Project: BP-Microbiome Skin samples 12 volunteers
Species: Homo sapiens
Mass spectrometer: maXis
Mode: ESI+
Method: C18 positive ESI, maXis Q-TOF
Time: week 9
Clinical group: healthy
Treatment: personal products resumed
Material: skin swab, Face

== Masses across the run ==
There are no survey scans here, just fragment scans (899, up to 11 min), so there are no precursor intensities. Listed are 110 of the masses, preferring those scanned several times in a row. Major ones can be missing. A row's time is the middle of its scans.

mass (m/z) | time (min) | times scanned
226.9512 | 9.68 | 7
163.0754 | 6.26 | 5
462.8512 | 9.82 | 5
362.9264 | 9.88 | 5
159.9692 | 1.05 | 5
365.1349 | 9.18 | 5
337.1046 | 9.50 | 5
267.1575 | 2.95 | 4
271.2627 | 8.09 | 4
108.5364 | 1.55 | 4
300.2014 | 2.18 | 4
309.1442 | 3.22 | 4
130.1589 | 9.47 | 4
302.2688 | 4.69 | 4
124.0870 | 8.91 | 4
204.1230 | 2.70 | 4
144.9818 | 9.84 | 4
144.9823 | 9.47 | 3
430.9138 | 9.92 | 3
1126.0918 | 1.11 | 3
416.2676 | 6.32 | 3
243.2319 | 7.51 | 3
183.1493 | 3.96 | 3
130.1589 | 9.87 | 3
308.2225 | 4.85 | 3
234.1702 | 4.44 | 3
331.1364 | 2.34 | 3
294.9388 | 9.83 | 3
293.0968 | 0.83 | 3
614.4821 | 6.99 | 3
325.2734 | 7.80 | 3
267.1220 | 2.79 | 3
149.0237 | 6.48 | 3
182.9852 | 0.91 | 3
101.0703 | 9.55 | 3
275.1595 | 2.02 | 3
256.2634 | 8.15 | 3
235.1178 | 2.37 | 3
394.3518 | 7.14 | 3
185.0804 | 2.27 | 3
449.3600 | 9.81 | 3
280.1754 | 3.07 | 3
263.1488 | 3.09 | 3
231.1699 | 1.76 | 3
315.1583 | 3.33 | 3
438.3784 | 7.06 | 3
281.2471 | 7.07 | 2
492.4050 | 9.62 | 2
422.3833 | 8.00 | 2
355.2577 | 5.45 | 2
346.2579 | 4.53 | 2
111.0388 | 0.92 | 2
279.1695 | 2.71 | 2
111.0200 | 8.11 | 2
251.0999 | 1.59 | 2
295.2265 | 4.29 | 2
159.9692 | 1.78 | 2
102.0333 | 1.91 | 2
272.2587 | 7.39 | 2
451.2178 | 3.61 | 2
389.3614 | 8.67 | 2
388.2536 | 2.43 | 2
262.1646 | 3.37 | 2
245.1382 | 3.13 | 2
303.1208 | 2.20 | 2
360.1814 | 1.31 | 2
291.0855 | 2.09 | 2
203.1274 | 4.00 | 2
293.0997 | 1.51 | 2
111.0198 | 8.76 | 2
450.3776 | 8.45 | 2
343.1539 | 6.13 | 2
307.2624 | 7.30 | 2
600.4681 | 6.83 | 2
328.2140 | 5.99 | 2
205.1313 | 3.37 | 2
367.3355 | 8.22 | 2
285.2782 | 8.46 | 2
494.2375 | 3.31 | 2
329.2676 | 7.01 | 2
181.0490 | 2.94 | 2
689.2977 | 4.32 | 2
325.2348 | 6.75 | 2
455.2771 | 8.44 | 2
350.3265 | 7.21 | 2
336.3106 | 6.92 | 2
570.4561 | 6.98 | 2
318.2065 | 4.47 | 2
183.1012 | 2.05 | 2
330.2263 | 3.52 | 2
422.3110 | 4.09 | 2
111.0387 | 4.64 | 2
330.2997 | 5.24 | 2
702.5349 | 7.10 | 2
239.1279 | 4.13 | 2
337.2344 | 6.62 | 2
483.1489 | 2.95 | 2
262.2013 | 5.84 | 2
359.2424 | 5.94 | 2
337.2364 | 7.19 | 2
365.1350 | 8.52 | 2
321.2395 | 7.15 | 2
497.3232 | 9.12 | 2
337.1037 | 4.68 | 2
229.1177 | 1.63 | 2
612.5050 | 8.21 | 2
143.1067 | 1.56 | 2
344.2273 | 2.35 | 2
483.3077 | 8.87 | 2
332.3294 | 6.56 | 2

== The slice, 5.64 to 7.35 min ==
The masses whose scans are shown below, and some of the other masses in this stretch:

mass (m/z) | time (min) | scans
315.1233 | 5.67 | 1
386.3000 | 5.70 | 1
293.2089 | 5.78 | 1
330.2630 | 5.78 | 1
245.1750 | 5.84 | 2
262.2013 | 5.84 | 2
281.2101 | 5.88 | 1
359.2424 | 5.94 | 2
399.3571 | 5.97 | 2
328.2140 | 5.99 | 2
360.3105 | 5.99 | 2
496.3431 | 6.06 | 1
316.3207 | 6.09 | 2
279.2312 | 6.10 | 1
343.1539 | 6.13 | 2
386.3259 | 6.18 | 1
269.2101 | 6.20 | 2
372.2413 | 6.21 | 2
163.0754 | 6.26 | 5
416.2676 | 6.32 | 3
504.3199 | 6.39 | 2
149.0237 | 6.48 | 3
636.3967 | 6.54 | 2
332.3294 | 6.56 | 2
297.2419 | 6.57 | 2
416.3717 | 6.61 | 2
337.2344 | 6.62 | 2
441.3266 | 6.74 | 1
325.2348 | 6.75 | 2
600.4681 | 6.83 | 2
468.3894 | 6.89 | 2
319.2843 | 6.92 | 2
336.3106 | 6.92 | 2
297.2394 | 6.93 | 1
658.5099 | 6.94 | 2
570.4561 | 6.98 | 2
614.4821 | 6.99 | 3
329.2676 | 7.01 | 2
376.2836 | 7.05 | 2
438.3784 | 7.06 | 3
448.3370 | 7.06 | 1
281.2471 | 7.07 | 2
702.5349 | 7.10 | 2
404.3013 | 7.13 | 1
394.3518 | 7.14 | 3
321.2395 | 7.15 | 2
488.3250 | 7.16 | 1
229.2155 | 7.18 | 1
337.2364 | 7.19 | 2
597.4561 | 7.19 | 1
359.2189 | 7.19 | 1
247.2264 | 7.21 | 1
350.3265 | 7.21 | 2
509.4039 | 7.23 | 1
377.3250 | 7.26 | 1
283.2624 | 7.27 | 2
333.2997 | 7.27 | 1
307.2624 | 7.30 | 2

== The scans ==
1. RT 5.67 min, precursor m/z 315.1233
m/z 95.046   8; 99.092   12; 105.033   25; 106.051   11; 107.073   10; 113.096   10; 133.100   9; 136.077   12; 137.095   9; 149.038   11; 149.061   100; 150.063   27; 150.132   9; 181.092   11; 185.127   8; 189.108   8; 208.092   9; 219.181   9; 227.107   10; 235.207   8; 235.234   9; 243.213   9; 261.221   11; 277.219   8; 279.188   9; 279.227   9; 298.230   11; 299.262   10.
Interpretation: Peaks explained: 227.107 C15H15O2+, 149.061 C9H9O2+, 137.095 C9H13O+, 133.100 C10H13+, 113.096 C7H13O+, 105.033 C7H5O+. C18H19O5+; most likely C18H18O5 as [M+H]+. No structure assigned. Confidence 0.82.
Candidates for C18H18O5 [M+H]+, with the chance of each: 0.31 Diethylene glycol dibenzoate, O=C(OCCOCCOC(=O)c1ccccc1)c1ccccc1 | 0.69 something else

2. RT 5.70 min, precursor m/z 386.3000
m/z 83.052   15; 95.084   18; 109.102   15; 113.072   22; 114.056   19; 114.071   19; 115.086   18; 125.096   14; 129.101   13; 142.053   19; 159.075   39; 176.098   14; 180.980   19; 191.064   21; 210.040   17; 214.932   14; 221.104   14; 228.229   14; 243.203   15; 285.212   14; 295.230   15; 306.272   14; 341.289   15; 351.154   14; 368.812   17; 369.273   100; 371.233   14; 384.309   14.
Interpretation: Neutral losses: NH3 to 369.273. Fragment formulas: 369.273 C20H37N2O4+, 159.075 C6H11N2O3+. C20H40N3O4+; most likely C20H39N3O4 as [M+H]+. No structure assigned.

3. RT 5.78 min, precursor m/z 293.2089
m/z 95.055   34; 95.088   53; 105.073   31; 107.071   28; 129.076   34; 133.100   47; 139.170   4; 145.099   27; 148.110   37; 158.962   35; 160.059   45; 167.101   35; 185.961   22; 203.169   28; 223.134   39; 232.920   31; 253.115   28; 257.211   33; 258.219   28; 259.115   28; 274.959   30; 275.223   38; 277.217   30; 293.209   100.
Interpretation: Tentative composition C16H30NaO3+. Another ion of the same compound would help confirm this. Much of the strong signal is not assigned to this ion.

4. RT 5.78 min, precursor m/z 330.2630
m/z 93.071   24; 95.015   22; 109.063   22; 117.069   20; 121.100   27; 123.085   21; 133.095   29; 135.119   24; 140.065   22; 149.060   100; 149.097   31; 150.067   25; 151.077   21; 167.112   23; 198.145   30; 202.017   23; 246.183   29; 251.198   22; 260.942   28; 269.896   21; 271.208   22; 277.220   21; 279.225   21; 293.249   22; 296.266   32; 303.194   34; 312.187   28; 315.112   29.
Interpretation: Tentative composition C18H36NO4+. This scan alone may not settle the call. Much of the strong signal is not assigned to this ion.

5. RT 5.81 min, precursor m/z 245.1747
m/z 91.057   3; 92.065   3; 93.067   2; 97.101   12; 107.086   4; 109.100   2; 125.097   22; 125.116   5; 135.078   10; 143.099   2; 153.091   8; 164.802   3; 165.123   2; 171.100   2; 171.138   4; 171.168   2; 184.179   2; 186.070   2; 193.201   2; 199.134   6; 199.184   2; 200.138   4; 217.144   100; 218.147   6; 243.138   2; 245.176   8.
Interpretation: Neutral losses: C2H4 to 217.144. Peaks explained: 217.144 C11H21O4+, 199.134 C11H19O3+, 125.097 C8H13O+, 97.101 C7H13+. Likely Diethyl azelate, CCOC(=O)CCCCCCCC(=O)OCC (C13H24O4, [M+H]+). Confidence 0.80. Class: Fatty Acyls.
Candidates for C13H24O4 [M+H]+, with the chance of each: 0.80 Diethyl azelate, CCOC(=O)CCCCCCCC(=O)OCC | 0.20 something else

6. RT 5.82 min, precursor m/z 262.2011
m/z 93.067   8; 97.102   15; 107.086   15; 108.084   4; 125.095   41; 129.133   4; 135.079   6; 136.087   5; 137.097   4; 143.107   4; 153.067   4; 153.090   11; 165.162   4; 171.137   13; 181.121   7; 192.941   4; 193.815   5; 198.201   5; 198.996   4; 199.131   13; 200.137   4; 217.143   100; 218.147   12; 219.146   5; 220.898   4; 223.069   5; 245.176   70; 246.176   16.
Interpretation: Appears at about the same time as scan 5, and together they fit one molecule, C13H24O4, as [M+H]+ there and [M+NH4]+ here. So this ion is probably C13H28NO4+.
Candidates for C13H24O4 [M+NH4]+, with the chance of each: 0.31 Diethyl azelate, CCOC(=O)CCCCCCCC(=O)OCC | 0.69 something else

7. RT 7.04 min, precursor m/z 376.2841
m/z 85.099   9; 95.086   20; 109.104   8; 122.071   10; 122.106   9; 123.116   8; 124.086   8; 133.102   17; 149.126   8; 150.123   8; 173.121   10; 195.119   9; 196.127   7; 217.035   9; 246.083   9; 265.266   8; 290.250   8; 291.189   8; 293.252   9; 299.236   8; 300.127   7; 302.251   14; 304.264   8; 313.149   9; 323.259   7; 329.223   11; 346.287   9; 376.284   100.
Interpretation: Assigned ions: 133.102 C10H13+, 95.086 C7H11+. Tentative composition C23H38NO3+.

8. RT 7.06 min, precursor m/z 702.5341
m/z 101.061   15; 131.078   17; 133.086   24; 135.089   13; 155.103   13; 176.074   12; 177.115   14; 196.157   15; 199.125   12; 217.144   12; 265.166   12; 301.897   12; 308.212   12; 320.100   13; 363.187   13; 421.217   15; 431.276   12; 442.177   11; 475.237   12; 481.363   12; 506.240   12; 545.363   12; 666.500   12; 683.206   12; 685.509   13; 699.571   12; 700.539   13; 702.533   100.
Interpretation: Neutral losses: NH3 to 685.509. Tentative composition C35H76NO12+. This scan alone may not settle the call.

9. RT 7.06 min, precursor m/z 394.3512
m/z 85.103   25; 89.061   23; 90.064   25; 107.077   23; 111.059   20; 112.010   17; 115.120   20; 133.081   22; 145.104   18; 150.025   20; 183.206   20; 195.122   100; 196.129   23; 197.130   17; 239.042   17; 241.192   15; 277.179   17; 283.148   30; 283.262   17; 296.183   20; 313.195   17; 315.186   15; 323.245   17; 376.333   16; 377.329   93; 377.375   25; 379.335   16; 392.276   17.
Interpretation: Tentative composition C21H48NO5+. This scan alone may not settle the call. Much of the strong signal is not assigned to this ion.

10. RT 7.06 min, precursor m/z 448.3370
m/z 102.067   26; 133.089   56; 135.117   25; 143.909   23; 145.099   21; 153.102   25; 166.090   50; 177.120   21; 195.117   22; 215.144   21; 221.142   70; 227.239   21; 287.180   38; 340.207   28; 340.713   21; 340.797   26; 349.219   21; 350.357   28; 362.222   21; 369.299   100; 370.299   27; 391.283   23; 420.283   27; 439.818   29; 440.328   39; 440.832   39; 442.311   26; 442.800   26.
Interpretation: Neutral losses: H3PO4 to 350.357. Small ions: 135.117 C10H15+.

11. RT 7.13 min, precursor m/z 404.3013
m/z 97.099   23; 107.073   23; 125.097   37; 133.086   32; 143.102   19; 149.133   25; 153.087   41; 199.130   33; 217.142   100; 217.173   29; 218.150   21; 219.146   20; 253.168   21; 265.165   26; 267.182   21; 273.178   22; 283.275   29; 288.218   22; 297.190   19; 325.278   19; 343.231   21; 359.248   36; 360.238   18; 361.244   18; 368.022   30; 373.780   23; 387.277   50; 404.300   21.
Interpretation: Tentative composition C21H42NO6+. The call may need more than this one scan. Much of the strong signal is not assigned to this ion.

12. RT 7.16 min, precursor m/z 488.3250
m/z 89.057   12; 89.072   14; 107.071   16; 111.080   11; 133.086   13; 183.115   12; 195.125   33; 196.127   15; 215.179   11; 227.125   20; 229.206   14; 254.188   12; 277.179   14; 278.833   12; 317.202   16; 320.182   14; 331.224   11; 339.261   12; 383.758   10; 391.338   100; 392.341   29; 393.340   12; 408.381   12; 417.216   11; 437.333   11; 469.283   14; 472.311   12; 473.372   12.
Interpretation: The ion is C22H50NO8S+. This scan alone may not settle the call.

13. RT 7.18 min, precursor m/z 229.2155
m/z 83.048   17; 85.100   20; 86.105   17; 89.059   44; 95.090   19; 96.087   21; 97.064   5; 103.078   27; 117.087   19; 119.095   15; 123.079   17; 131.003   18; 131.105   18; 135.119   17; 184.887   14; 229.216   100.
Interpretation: Assigned product ions: 97.064 C6H9O+, 85.100 C6H13+, 83.048 C5H7O+. C14H29O2+; most likely C14H28O2 as [M+H]+. No structure assigned.

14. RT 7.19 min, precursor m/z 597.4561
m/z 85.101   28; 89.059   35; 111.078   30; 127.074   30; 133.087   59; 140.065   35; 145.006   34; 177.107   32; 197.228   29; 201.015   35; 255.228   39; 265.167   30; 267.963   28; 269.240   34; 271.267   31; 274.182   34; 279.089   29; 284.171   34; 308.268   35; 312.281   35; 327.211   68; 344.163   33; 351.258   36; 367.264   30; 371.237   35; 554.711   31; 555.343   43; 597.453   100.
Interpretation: Tentative composition C31H65O10+. This scan alone may not settle the call. Much of the strong signal is not assigned to this ion.

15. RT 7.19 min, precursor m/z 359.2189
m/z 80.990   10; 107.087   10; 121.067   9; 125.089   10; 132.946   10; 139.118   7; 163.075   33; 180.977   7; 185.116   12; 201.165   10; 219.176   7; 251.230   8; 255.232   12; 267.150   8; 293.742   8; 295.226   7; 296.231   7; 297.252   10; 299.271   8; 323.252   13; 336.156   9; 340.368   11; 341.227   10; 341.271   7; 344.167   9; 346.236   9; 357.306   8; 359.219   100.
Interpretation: Tentative composition C20H32NaO4+. Another ion of the same compound would help confirm this.

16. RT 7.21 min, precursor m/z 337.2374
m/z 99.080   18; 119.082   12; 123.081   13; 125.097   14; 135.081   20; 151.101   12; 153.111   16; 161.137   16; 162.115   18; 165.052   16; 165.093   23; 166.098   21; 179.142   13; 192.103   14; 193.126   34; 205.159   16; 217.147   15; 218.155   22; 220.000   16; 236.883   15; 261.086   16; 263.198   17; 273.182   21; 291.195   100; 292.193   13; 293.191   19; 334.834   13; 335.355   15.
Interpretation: Neutral losses: C2H6O to 291.195. Peaks explained: 291.195 C18H27O3+, 273.182 C18H25O2+, 135.081 C9H11O+, 99.080 C6H11O+. Tentative composition C20H33O4+.

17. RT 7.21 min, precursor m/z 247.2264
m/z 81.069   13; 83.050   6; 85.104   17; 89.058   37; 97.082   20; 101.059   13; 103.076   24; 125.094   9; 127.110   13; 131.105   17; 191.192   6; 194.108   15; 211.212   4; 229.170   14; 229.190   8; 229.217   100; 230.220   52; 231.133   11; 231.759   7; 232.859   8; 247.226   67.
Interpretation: Tentative composition C14H31O3+. This scan alone may not settle the call.

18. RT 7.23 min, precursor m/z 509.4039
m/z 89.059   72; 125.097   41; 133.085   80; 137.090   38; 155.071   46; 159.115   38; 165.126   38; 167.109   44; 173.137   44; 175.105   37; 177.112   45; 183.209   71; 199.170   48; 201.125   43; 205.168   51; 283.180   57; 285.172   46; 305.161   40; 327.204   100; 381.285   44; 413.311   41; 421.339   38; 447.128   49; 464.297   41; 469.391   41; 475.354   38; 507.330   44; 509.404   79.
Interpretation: Tentative composition C27H57O8+. This scan alone may not settle the call. Much of the strong signal is not assigned to this ion.

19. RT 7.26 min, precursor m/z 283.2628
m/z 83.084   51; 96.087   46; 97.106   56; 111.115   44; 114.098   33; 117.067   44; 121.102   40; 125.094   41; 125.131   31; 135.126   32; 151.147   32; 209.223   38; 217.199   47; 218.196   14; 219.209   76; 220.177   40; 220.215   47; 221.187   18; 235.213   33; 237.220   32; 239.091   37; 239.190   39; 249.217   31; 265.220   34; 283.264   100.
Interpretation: Neutral losses: C2H6O to 237.220. Tentative composition C18H35O2+. Much of the strong signal is not assigned to this ion.

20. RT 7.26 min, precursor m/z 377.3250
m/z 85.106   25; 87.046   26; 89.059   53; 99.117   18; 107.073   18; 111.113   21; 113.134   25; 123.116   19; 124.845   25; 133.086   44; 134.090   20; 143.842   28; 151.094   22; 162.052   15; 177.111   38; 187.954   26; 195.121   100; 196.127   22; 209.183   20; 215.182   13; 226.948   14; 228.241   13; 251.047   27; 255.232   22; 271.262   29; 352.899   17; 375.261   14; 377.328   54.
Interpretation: The ion is C21H45O5+. This scan alone may not settle the call.

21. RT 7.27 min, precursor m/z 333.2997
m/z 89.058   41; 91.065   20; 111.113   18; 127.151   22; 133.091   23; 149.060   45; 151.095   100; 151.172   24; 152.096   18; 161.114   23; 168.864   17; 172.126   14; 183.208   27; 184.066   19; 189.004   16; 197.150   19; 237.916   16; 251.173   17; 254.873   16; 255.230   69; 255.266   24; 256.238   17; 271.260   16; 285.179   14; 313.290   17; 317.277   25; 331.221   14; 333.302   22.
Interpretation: Tentative composition C19H41O4+. This scan alone may not settle the call. Much of the strong signal is not assigned to this ion.

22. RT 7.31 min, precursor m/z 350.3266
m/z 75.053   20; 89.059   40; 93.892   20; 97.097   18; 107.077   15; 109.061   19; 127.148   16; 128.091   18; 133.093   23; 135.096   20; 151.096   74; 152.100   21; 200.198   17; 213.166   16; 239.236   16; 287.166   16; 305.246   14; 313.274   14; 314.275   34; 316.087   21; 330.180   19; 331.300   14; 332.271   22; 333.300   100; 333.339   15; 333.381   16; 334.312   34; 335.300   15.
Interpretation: Neutral losses: NH3 to 333.300. Assigned product ions: 333.300 C19H41O4+, 239.236 C16H31O+, 151.096 C6H15O4+, 127.148 C9H19+. Tentative composition C19H44NO4+. Much of the strong signal is not assigned to this ion.

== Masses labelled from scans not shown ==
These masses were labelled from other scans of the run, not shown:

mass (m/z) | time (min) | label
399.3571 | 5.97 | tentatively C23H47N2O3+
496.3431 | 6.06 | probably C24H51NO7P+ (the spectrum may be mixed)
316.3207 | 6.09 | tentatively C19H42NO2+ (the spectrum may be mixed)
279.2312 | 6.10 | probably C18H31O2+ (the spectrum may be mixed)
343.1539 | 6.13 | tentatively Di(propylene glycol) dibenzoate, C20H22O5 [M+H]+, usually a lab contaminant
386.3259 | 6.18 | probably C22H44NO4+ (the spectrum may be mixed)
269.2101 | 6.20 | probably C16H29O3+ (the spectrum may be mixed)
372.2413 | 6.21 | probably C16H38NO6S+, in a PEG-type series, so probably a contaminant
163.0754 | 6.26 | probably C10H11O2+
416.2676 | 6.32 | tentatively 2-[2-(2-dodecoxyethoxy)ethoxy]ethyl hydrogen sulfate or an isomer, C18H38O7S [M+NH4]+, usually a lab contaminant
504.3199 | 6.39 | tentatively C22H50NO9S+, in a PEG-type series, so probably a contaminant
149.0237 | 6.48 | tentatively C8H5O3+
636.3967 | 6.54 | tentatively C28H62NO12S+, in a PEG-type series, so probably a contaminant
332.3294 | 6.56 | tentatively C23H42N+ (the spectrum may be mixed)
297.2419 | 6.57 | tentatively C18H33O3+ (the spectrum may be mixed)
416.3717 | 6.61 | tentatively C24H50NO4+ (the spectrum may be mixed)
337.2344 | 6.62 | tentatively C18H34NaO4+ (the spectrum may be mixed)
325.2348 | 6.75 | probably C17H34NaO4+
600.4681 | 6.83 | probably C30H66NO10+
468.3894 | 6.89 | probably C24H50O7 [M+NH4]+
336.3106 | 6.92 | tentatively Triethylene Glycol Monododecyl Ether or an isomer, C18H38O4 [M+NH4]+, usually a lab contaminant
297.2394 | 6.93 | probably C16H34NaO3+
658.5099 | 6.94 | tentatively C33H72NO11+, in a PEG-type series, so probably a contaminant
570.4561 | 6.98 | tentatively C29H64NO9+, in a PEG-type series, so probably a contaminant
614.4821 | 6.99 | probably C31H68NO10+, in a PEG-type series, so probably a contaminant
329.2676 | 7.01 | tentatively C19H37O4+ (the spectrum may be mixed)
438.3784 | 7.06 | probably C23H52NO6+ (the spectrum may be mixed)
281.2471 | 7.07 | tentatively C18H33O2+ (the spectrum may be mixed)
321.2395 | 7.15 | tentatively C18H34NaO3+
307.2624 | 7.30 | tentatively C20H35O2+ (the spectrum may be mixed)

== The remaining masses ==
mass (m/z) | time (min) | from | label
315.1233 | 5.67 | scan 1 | probably C18H18O5 [M+H]+
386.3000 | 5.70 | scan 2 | probably C20H39N3O4 [M+H]+
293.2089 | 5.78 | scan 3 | tentatively C16H30NaO3+ (the spectrum may be mixed)
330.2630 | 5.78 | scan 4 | tentatively C18H36NO4+ (the spectrum may be mixed)
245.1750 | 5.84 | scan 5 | likely Diethyl azelate, C13H24O4 [M+H]+, usually a lab contaminant
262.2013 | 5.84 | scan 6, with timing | probably [M+NH4]+ of the molecule that gives 245.1750 (likely Diethyl azelate), usually a lab contaminant
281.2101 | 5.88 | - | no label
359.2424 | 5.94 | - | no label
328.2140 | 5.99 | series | likely a PEG-type polymer or detergent, in a series 44.026 Da apart in neutral mass
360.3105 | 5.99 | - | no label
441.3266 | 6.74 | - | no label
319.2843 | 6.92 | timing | probably [M+H]+ of the molecule that gives 336.3106 (tentatively Triethylene Glycol Monododecyl Ether or an isomer), usually a lab contaminant
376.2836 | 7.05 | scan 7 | tentatively C23H38NO3+
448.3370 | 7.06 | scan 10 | no label
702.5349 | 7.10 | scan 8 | tentatively C35H76NO12+, in a PEG-type series, so probably a contaminant
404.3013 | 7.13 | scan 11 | tentatively C21H42NO6+ (the spectrum may be mixed)
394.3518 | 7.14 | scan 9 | tentatively C21H48NO5+ (the spectrum may be mixed)
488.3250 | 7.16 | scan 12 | probably C22H50NO8S+
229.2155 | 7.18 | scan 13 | probably C14H28O2 [M+H]+
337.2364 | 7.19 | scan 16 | tentatively C20H33O4+
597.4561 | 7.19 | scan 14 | tentatively C31H65O10+ (the spectrum may be mixed)
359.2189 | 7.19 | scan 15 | tentatively C20H32NaO4+
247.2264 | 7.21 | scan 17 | tentatively C14H31O3+
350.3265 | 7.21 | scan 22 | tentatively C19H44NO4+ (the spectrum may be mixed)
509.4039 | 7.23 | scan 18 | tentatively C27H57O8+ (the spectrum may be mixed)
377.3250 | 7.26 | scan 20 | probably C21H45O5+
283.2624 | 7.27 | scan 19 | tentatively C18H35O2+ (the spectrum may be mixed)
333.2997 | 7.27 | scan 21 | tentatively C19H41O4+ (the spectrum may be mixed)

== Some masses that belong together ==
- At 5.84 min, 2 masses probably come from one molecule, likely Diethyl azelate (C13H24O4), usually a lab contaminant: 245.1750 [M+H]+ and 262.2013 [M+NH4]+.
- At 6.92 min, 2 masses probably come from one molecule, tentatively Triethylene Glycol Monododecyl Ether or an isomer (C18H38O4), usually a lab contaminant: 336.3106 [M+NH4]+ and 319.2843 [M+H]+.